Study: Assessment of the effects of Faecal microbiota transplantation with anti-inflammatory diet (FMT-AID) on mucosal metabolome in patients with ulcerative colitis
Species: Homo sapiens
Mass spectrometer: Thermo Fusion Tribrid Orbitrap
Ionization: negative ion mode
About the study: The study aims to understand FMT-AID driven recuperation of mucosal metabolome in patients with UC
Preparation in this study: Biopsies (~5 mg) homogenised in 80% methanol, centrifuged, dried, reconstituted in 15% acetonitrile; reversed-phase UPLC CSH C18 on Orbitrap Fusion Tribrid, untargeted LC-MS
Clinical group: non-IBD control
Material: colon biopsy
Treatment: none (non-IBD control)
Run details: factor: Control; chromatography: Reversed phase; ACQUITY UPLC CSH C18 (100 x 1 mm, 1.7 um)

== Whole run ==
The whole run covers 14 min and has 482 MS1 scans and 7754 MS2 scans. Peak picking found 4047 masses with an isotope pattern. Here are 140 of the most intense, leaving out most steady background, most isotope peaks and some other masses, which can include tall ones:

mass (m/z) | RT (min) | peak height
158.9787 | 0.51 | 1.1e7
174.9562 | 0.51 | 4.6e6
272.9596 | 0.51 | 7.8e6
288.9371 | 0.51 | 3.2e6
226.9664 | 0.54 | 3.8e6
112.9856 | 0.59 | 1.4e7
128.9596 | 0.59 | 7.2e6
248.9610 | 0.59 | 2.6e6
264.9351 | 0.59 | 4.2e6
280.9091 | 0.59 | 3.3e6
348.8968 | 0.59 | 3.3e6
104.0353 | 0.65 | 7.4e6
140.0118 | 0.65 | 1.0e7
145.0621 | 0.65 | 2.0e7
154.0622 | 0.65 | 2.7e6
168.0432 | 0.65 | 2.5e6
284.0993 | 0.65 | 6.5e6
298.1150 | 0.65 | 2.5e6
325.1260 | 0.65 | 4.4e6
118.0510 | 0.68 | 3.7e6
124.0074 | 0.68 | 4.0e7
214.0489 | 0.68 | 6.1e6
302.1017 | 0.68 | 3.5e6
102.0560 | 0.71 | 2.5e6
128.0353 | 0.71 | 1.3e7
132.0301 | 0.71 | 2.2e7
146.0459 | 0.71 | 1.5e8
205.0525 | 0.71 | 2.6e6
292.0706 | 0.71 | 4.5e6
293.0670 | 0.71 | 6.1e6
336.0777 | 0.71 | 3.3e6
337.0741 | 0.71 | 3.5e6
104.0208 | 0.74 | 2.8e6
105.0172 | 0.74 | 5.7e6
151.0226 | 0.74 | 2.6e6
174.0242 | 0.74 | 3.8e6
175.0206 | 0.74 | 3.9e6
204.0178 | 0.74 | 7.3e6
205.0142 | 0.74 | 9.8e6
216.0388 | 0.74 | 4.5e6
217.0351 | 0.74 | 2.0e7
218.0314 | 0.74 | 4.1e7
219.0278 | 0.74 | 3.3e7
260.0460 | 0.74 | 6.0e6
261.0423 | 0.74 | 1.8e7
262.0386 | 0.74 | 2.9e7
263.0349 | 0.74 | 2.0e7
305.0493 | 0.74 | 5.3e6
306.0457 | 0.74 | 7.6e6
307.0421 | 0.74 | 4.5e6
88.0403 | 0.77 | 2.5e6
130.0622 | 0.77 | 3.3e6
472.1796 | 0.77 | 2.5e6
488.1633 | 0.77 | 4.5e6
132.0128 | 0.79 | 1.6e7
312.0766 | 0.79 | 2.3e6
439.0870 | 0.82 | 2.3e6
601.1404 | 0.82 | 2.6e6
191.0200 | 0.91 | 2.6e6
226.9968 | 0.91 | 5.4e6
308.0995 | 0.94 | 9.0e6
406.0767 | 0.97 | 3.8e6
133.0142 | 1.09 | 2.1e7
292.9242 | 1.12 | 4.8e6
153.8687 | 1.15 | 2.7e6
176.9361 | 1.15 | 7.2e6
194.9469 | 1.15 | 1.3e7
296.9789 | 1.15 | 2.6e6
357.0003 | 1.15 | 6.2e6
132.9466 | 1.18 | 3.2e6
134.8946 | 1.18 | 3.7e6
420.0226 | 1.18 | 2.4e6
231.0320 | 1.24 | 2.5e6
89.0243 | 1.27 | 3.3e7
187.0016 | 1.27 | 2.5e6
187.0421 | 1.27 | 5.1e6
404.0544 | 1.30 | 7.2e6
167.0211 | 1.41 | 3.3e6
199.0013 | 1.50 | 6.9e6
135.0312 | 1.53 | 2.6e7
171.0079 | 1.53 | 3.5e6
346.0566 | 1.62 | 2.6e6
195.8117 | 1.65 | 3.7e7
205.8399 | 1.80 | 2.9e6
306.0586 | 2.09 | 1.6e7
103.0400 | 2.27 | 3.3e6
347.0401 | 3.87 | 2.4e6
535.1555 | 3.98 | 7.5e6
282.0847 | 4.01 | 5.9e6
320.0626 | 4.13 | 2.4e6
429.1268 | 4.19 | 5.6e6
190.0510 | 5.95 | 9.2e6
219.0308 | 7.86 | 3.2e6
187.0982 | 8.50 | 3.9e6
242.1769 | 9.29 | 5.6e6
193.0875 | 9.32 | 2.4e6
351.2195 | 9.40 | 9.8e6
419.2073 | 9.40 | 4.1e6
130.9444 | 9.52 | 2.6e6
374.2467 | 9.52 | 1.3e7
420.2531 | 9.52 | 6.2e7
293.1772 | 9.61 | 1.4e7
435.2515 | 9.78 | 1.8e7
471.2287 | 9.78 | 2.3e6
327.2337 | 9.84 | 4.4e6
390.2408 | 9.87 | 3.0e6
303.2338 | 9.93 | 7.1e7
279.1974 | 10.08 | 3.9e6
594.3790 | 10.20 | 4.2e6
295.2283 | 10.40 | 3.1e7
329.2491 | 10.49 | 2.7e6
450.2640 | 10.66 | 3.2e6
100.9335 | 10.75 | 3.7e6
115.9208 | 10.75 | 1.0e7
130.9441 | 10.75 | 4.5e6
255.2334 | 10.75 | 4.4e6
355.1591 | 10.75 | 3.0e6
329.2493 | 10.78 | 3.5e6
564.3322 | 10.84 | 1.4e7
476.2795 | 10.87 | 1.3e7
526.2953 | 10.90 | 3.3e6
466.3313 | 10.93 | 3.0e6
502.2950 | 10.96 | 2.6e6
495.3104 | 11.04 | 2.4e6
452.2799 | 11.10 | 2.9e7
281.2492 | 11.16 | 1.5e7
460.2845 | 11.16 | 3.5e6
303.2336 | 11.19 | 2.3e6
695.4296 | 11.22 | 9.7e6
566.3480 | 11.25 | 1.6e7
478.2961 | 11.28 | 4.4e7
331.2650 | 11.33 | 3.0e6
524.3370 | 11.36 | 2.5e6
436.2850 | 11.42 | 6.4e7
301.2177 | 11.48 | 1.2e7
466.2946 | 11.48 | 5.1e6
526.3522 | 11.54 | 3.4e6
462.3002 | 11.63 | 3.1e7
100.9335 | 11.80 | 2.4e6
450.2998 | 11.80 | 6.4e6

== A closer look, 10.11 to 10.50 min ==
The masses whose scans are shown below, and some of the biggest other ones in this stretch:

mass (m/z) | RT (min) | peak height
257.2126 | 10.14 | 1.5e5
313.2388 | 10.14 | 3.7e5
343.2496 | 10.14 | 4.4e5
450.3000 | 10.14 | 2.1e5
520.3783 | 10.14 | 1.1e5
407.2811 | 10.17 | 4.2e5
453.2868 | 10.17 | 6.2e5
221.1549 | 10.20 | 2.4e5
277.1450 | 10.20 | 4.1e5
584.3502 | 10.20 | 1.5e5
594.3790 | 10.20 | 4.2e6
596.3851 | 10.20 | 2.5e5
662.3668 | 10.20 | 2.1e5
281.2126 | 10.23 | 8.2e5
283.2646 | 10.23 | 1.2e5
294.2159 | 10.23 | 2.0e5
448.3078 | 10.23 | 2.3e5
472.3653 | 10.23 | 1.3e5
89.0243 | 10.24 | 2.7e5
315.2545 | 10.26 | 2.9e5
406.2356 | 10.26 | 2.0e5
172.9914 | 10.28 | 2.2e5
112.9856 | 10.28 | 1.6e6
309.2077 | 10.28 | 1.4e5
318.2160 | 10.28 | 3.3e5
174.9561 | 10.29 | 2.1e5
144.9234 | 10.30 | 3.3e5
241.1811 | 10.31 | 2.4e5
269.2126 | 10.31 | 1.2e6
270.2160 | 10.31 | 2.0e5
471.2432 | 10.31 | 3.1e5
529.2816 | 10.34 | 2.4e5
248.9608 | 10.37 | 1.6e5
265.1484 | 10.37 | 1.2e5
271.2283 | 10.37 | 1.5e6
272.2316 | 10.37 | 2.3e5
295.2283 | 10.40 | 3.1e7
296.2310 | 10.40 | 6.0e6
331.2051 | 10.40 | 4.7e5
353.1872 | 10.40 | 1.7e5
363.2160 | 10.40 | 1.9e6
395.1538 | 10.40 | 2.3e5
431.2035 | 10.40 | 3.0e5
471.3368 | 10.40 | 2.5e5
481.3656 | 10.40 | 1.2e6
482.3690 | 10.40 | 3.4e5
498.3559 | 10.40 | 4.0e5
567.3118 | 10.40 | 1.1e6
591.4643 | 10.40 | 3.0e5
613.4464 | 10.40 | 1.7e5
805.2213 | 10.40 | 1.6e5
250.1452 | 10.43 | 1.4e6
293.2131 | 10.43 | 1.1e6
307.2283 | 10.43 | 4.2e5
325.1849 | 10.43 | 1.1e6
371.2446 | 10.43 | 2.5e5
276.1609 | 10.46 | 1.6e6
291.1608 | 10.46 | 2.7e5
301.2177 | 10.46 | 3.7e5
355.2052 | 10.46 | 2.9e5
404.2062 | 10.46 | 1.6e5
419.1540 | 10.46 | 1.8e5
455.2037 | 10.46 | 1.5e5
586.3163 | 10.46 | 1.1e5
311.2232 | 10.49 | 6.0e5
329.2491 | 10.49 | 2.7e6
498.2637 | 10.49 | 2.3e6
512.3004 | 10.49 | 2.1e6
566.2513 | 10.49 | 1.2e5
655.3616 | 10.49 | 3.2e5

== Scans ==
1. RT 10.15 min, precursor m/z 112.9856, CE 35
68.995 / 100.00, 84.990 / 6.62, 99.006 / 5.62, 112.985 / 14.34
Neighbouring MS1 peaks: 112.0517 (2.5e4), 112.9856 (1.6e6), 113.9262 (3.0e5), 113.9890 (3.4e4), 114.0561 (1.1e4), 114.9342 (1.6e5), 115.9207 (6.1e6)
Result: Likely Trifluoroacetic acid, O=C(O)C(F)(F)F (C2HF3O2, [M-H]-). (p = 0.81).
Structure candidates for C2HF3O2 [M-H]-, most likely first:
Trifluoroacetic acid, O=C(O)C(F)(F)F 0.81
something else 0.19
Fragment ions:
m/z 68.995 CF3-
m/z 84.990 CF3O-
m/z 112.985 precursor

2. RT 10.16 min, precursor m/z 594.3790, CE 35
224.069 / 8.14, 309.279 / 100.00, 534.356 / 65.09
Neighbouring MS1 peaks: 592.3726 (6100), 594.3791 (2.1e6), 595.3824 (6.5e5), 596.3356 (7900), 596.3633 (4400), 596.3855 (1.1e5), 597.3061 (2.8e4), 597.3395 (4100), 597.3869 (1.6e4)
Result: [M+HCOO]- of LPC 20:1, C28H56NO7P (rule-based lipid annotation).
Fragment ions:
m/z 224.069 C7H15NO5P-
m/z 309.279 C20H37O2-
m/z 534.356 C27H53NO7P-

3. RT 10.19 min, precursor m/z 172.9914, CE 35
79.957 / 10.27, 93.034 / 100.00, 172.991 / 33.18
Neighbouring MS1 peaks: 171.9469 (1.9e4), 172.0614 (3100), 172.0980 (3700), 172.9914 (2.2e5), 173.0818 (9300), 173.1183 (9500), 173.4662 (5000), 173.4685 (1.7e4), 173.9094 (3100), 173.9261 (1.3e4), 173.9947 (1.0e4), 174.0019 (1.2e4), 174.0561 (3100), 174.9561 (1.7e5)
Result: [M-H]- of C6H6O4S; probably Phenylsulfate, O=S(=O)(O)Oc1ccccc1 or a near isomer. (p = 0.70).
Structure candidates for C6H6O4S [M-H]-, most likely first:
Phenylsulfate, O=S(=O)(O)Oc1ccccc1 0.44
O-phenolsulfonic acid, O=S(=O)(O)c1ccccc1O 0.03
something else 0.53
Fragment ions:
m/z 93.034 C6H5O-
m/z 172.991 precursor

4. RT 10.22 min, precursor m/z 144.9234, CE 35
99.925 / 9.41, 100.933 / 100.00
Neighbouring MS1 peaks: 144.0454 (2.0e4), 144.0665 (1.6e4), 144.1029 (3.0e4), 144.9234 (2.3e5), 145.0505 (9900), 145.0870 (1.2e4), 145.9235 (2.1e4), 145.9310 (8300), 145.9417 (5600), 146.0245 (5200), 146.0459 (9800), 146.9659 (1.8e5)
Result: Likely inorganic or metal-containing ion. (p = 0.80)

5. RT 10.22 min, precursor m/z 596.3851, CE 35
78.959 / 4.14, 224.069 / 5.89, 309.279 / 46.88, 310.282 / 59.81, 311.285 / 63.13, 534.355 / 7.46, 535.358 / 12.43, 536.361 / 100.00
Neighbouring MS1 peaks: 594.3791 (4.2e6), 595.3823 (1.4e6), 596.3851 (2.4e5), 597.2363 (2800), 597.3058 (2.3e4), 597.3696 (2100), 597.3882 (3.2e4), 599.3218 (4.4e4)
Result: Best ion formula, uncertain: C29H57NO9P-. The selected precursor is its M+2 isotope peak.

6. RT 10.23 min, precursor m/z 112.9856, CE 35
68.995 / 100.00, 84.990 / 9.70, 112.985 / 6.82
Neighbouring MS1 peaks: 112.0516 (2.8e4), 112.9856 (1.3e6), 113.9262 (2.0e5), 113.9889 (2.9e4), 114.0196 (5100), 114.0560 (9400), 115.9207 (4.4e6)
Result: Tentatively Trifluoroacetic acid, O=C(O)C(F)(F)F (C2HF3O2, [M-H]-). (p = 0.52). Likely class: Carboxylic acids and derivatives.
Structure candidates for C2HF3O2 [M-H]-, most likely first:
Trifluoroacetic acid, O=C(O)C(F)(F)F 0.52
2,2-difluoro-2-hydroxyacetyl fluoride, O=C(F)C(O)(F)F 0.13
difluoromethyl carbonofluoridate, O=C(F)OC(F)F 0.04
something else 0.31
Fragment ions:
m/z 68.995 CF3-
m/z 84.990 CF3O-
m/z 112.985 precursor

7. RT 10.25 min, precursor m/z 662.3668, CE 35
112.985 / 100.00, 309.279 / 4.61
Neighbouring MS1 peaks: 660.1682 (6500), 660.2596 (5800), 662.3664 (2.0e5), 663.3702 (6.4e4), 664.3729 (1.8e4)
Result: Comes out with scan 2, and together they fit one molecule, C28H56NO7P, as [M+HCOO]- there and [M+HCOO+HCOONa]- here. So this ion is probably C30H58NNaO11P-.
Fragment ions:
m/z 112.985 C2H2NaO4-
m/z 309.279 C20H37O2-

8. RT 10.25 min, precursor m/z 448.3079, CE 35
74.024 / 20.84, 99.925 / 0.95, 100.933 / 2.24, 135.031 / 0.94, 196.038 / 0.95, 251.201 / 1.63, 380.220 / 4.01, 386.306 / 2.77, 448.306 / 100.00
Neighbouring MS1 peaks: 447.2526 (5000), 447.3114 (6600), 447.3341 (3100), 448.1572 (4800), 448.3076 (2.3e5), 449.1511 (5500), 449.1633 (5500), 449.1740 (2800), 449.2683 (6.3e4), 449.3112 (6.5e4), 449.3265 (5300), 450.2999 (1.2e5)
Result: C26H42NO5-; most likely C26H43NO5 as [M-H]-. No structure assigned. (p = 0.96).
Structure candidates for C26H43NO5 [M-H]-, most likely first:
glycodeoxycholic acid, CC(CCC(=O)NCC(=O)O)C1CCC2C3CCC4CC(O)CCC4(C)C3CC(O)C12C 0.26
Glycohyodeoxycholic acid, CC(CCC(=O)NCC(=O)O)C1CCC2C3CC(O)C4CC(O)CCC4(C)C3CCC12C 0.17
Glycoursodeoxycholic acid, CC(CCC(=O)NCC(=O)O)C1CCC2C3C(O)CC4CC(O)CCC4(C)C3CCC12C 0.11
something else 0.46
Fragment ions:
m/z 74.024 C2H4NO2-
m/z 251.201 C16H27O2-
m/z 386.306 C25H40NO2-
m/z 448.306 precursor

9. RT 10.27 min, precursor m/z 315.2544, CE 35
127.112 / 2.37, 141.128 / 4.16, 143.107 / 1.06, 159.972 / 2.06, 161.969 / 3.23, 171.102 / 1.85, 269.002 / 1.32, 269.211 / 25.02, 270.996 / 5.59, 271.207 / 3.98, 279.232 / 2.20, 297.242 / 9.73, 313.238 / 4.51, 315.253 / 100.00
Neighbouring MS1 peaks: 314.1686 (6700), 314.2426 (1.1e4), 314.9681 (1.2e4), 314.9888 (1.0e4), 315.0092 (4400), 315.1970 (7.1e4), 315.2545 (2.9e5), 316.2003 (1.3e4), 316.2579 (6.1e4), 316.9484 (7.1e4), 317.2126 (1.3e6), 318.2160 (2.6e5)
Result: Composition C18H35O4-; not identified further. Possibly formed in the source. (p = 1.00).
Fragment ions:
m/z 127.112 C8H15O-
m/z 141.128 C9H17O-
m/z 143.107 C8H15O2-
m/z 171.102 C9H15O3-
m/z 269.211 C16H29O3-
m/z 279.232 C18H31O2-
m/z 297.242 C18H33O3-
m/z 315.253 precursor

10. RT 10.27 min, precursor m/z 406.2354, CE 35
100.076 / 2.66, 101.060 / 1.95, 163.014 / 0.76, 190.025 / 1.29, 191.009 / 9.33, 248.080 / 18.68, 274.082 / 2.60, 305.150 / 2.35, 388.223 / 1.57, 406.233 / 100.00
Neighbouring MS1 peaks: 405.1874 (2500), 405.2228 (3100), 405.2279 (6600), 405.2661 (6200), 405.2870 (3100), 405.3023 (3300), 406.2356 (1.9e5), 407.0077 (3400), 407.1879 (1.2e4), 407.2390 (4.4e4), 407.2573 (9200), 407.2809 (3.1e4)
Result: Candidate ion formulas, none certain: C21H32N3O5-, score 0.71. The first would be C21H33N3O5 as [M-H]-. If C21H32N3O5-: fragments: 388.223 C21H30N3O4-, 305.150 C16H21N2O4-, 101.060 C5H9O2-, 100.076 C5H10NO-.

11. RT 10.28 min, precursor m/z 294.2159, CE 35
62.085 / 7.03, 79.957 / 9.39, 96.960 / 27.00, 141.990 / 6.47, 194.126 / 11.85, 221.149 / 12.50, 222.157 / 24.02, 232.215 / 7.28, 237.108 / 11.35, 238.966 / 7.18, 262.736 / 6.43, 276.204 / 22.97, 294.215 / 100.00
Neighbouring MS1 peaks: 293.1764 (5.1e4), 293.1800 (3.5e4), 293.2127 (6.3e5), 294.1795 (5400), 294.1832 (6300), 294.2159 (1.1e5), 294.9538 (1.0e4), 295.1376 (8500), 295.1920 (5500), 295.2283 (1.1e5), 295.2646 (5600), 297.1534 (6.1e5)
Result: Composition C18H29O3-; not identified further. The selected precursor is its M+1 isotope peak.

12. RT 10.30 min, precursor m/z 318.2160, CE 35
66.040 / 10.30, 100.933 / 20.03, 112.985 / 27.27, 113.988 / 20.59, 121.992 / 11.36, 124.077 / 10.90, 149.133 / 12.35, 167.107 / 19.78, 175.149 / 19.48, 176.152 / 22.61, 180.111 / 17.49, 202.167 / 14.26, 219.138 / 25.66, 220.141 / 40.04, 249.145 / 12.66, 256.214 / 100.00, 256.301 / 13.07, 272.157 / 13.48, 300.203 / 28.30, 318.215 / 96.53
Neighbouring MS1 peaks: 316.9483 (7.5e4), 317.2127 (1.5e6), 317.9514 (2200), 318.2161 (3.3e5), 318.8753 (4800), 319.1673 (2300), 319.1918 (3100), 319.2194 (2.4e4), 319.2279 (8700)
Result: Best ion formula, uncertain: C20H29O3-. The selected precursor is its M+1 isotope peak.

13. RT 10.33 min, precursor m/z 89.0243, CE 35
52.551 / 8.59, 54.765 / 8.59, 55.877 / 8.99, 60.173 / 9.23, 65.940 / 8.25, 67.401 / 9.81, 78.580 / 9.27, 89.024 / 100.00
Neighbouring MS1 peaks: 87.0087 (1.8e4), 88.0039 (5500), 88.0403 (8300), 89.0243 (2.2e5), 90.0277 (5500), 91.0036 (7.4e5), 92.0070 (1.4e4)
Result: Composition C3H5O3-; not identified further. A better scan would help confirm this.

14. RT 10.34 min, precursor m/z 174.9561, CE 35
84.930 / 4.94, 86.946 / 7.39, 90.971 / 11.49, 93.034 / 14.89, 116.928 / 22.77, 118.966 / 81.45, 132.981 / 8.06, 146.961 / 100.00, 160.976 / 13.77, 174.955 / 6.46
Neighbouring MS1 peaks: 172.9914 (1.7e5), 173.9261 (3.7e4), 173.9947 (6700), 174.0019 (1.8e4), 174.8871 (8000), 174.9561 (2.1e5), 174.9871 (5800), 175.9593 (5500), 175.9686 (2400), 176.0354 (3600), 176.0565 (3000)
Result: Reads as calcium adduct ion (CaC3H3O6-). (p = 0.89)

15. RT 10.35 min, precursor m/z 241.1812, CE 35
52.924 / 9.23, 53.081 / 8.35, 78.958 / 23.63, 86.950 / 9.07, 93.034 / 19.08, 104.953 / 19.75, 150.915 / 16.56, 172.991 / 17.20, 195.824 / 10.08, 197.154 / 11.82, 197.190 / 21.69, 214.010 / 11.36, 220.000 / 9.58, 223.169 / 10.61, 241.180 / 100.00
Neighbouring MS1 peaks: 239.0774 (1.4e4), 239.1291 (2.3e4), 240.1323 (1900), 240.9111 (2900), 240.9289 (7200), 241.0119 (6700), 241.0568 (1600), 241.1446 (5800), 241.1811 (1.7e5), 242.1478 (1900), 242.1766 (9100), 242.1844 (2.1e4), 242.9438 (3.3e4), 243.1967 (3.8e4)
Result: Best ion formula, uncertain: C14H25O3-.

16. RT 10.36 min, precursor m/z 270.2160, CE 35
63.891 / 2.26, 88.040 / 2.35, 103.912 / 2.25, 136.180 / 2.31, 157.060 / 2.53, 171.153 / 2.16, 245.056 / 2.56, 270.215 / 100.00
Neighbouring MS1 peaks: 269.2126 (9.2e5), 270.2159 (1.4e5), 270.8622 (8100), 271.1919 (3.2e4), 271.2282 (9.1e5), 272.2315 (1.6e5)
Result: Best ion formula, uncertain: C16H29O3-. The selected precursor is its M+1 isotope peak.

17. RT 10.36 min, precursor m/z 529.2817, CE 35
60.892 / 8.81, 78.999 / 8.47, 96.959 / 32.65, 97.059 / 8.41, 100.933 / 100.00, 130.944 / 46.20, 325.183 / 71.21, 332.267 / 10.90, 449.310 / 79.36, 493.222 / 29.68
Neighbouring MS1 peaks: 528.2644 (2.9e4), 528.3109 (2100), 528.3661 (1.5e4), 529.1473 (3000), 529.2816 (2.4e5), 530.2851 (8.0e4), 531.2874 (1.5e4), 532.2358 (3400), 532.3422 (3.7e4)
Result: Best ion formula, uncertain: C23H46O11P-. Another ion of the same compound would help confirm this.

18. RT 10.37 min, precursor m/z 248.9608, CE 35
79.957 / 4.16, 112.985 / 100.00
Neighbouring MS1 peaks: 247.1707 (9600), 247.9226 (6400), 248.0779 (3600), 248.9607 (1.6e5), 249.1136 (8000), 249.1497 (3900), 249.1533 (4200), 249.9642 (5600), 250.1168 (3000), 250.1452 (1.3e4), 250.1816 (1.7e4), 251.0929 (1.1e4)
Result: Likely inorganic or metal-containing ion. A better scan would help confirm this. (p = 0.78)

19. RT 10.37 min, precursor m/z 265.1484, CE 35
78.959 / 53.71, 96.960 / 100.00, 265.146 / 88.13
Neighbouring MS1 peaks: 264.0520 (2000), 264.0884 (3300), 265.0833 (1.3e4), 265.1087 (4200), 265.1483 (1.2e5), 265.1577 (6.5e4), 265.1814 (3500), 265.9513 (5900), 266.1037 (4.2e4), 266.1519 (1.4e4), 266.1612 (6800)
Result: C12H25O4S-; most likely C12H26O4S as [M-H]-. No structure assigned. A better scan would help confirm this. (p = 0.79).
Structure candidates for C12H26O4S [M-H]-, most likely first:
Dodecyl sulfate, CCCCCCCCCCCCOS(=O)(=O)O 0.24
dodecan-5-yl hydrogen sulfate, CCCCCCCC(CCCC)OS(=O)(=O)O 0.05
dodecan-6-yl hydrogen sulfate, CCCCCCC(CCCCC)OS(=O)(=O)O 0.04
7-methylundecyl hydrogen sulfate, CCCCC(C)CCCCCCOS(=O)(=O)O 0.04
2-methylundecyl hydrogen sulfate, CCCCCCCCCC(C)COS(=O)(=O)O 0.04
something else 0.59
Fragment ions:
m/z 96.960 HO4S-
m/z 265.146 precursor

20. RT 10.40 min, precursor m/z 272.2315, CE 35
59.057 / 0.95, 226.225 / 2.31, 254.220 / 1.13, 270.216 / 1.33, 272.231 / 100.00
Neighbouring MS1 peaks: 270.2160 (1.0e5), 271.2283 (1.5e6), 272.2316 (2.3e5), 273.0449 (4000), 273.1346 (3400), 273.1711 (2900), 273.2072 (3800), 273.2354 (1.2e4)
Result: Composition C16H31O3-; not identified further. The selected precursor is its M+1 isotope peak.

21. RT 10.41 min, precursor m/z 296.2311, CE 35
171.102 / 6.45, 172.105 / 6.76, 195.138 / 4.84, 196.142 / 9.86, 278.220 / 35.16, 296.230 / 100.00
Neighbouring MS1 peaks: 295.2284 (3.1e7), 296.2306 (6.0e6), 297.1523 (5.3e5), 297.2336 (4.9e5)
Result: Best ion formula, uncertain: C18H31O3-. The selected precursor is its M+1 isotope peak.

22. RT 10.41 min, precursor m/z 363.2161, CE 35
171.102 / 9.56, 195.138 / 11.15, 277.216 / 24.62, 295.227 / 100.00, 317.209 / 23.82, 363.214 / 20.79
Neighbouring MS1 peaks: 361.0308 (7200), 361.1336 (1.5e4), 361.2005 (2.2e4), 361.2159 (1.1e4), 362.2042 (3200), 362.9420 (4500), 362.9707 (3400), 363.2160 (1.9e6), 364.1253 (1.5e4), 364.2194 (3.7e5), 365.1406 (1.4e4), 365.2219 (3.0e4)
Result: Composition C19H32NaO5-; not identified further. Another ion of the same compound would help confirm this. (p = 0.98).
Fragment ions:
m/z 171.102 C9H15O3-
m/z 195.138 C12H19O2-
m/z 277.216 C18H29O2-
m/z 295.227 C18H31O3-
m/z 317.209 C18H30NaO3-
m/z 363.214 precursor

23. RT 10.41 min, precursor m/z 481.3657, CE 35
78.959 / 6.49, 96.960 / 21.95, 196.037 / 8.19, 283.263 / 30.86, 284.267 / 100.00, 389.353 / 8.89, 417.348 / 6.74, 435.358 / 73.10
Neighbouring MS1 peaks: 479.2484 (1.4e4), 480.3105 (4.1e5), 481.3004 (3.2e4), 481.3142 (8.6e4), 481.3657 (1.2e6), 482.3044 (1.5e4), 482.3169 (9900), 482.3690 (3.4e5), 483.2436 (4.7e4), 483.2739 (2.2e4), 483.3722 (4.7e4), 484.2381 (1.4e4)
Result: Best ion formula, uncertain: C27H49N2O5-.

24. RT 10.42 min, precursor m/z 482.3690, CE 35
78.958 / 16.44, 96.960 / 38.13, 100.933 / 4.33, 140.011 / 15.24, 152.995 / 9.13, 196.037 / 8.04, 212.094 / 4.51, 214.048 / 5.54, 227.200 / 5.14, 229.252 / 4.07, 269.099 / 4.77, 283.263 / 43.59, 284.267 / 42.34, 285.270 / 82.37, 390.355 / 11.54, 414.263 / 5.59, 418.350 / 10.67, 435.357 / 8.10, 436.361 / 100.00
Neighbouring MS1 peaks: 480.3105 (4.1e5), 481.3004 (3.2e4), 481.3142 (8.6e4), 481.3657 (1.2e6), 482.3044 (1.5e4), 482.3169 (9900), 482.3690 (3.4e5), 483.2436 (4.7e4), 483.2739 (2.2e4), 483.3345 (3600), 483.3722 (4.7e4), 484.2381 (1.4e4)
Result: Precursor loses CH2O2 to 436.361, CH2O2 + H2O to 418.350.

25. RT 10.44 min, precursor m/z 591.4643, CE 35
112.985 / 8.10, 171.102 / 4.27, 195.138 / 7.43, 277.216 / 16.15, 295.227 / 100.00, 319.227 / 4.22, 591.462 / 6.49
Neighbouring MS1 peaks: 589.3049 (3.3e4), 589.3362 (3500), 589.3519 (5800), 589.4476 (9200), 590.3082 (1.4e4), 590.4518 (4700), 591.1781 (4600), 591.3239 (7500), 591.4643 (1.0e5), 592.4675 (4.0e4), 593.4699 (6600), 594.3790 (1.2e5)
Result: Best ion formula, uncertain: C36H63O6-. (p = 0.51).
Fragment ions:
m/z 171.102 C9H15O3-
m/z 195.138 C12H19O2-
m/z 277.216 C18H29O2-
m/z 295.227 C18H31O3-
m/z 319.227 C20H31O3-
m/z 591.462 precursor

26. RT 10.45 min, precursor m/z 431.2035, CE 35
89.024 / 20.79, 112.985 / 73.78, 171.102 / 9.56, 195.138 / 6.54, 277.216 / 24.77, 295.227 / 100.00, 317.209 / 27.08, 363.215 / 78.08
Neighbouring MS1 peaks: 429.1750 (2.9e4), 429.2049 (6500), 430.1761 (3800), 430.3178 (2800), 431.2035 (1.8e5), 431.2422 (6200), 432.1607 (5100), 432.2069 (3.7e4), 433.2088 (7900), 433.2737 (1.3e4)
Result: Reads as magnesium adduct ion (MgC15H36N2O8Cl-). (p = 0.53)

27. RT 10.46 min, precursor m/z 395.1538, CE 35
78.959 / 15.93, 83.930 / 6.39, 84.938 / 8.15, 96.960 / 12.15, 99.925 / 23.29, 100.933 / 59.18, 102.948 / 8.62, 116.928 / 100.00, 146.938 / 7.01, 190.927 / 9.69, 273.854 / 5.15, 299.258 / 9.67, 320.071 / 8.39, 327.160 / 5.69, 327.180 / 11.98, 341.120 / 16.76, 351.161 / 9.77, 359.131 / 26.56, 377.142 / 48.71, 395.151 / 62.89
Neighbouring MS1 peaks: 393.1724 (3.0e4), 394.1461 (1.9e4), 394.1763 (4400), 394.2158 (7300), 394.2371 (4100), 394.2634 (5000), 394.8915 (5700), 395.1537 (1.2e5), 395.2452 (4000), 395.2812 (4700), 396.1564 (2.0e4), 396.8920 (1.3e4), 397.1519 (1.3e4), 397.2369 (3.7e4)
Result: Precursor loses H2O to 377.142, 2 H2O to 359.131, 3 H2O to 341.120.

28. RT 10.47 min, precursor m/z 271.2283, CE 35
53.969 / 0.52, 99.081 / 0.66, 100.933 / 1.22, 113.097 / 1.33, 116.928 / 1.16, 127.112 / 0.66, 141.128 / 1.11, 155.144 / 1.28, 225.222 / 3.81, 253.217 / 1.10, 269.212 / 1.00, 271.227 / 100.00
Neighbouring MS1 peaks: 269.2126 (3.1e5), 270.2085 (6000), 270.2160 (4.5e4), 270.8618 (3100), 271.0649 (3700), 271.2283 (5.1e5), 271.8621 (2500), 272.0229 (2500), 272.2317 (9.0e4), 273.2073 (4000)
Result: Composition C16H31O3-; not identified further. (p = 1.00).
Fragment ions:
m/z 99.081 C6H11O-
m/z 113.097 C7H13O-
m/z 127.112 C8H15O-
m/z 141.128 C9H17O-
m/z 155.144 C10H19O-
m/z 225.222 C15H29O-
m/z 253.217 C16H29O2-
m/z 271.227 precursor

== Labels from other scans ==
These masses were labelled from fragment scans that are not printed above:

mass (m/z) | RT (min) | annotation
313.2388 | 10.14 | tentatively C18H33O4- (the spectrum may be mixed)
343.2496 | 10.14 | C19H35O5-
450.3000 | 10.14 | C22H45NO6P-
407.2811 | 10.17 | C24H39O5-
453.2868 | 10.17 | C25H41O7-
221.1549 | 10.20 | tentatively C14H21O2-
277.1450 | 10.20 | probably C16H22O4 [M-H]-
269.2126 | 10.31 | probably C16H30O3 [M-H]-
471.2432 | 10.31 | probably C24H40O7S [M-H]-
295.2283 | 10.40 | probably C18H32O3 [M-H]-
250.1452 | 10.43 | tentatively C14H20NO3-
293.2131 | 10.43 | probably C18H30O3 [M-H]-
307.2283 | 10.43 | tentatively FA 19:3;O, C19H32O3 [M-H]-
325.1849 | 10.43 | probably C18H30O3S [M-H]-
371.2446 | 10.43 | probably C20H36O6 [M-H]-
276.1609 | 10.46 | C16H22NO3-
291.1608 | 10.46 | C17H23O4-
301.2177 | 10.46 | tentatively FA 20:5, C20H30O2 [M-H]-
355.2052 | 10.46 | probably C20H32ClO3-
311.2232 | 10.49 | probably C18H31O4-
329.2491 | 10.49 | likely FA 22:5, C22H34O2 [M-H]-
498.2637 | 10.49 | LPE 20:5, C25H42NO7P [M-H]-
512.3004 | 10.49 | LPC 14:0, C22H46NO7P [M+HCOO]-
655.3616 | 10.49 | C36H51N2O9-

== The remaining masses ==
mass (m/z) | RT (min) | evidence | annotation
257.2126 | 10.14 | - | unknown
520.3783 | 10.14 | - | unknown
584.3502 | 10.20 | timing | probably [M+Cl]- of the molecule that gives 594.3790 (LPC 20:1)
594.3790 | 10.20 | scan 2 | LPC 20:1, C28H56NO7P [M+HCOO]-
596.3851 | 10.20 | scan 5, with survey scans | probably an isotope peak of 594.3790
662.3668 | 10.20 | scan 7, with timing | probably [M+HCOO+HCOONa]- of the molecule that gives 594.3790 (LPC 20:1)
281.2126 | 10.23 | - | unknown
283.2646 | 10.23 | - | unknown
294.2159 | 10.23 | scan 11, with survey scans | probably an isotope peak of 293.2127
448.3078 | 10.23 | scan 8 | probably C26H43NO5 [M-H]-
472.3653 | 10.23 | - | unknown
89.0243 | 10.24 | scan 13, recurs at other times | probably C3H5O3- (perhaps background, or a peak's tail)
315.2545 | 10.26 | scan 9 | C18H35O4-
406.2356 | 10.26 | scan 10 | unknown
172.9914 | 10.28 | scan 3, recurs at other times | likely Phenylsulfate or an isomer, C6H6O4S [M-H]- (perhaps background, or a peak's tail)
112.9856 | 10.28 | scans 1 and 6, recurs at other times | likely Trifluoroacetic acid, C2HF3O2 [M-H]-, usually a lab contaminant (perhaps background, or a peak's tail)
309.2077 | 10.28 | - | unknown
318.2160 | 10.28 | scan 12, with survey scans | probably an isotope peak of 317.2127
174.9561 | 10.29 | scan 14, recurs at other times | probably a calcium adduct ion (perhaps background, or a peak's tail)
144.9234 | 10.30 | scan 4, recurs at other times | probably an inorganic or metal-containing ion (perhaps background, or a peak's tail)
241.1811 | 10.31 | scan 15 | tentatively C14H25O3-
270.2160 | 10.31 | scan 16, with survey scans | probably an isotope peak of 269.2126
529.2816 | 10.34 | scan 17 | tentatively C23H46O11P-
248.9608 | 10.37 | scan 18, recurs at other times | probably an inorganic or metal-containing ion (perhaps background, or a peak's tail)
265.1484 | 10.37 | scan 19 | probably C12H26O4S [M-H]-
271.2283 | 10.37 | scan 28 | C16H31O3-
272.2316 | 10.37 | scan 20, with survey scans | probably an isotope peak of 271.2283
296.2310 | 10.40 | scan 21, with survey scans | probably an isotope peak of 295.2283
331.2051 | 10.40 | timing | probably [M+Cl]- of the molecule that gives 295.2283 (C18H32O3)
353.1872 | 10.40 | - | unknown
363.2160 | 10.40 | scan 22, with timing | probably [M-H+HCOONa]- of the molecule that gives 295.2283 (C18H32O3)
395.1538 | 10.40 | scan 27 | unknown
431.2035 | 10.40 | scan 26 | probably a magnesium adduct ion
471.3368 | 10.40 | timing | probably [M+Cl]- of the molecule that gives 481.3656 (tentatively C26H48N2O3)
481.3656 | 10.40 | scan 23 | tentatively C27H49N2O5-, which with 471.3368 and 498.3559 fits [M+HCOO]- of C26H48N2O3
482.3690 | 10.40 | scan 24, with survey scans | probably an isotope peak of 481.3656
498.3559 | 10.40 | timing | probably [M+NO3]- of the molecule that gives 481.3656 (tentatively C26H48N2O3)
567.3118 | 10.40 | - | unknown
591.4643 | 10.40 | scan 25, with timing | probably [2M-H]- of the molecule that gives 295.2283 (C18H32O3)
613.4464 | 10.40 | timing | probably [2M+Na-2H]- of the molecule that gives 295.2283 (C18H32O3)
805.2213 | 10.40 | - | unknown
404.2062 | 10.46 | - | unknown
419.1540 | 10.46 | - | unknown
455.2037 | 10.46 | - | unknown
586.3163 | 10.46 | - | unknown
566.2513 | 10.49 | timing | probably [M-H+HCOONa]- of the molecule that gives 498.2637 (LPE 20:5)

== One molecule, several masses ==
- At 10.20 min, 3 masses probably come from one molecule, LPC 20:1 (C28H56NO7P): 594.3790 [M+HCOO]-, 584.3502 [M+Cl]- and 662.3668 [M+HCOO+HCOONa]-.
- At 10.40 min, 5 masses probably come from one molecule, C18H32O3: 295.2283 [M-H]-, 331.2051 [M+Cl]-, 363.2160 [M-H+HCOONa]-, 591.4643 [2M-H]- and 613.4464 [2M+Na-2H]-.
- At 10.40 min, 3 masses probably come from one molecule, C26H48N2O3: 481.3656 [M+HCOO]-, 471.3368 [M+Cl]- and 498.3559 [M+NO3]-.
- At 10.49 min, 2 masses probably come from one molecule, LPE 20:5 (C25H42NO7P): 498.2637 [M-H]- and 566.2513 [M-H+HCOONa]-.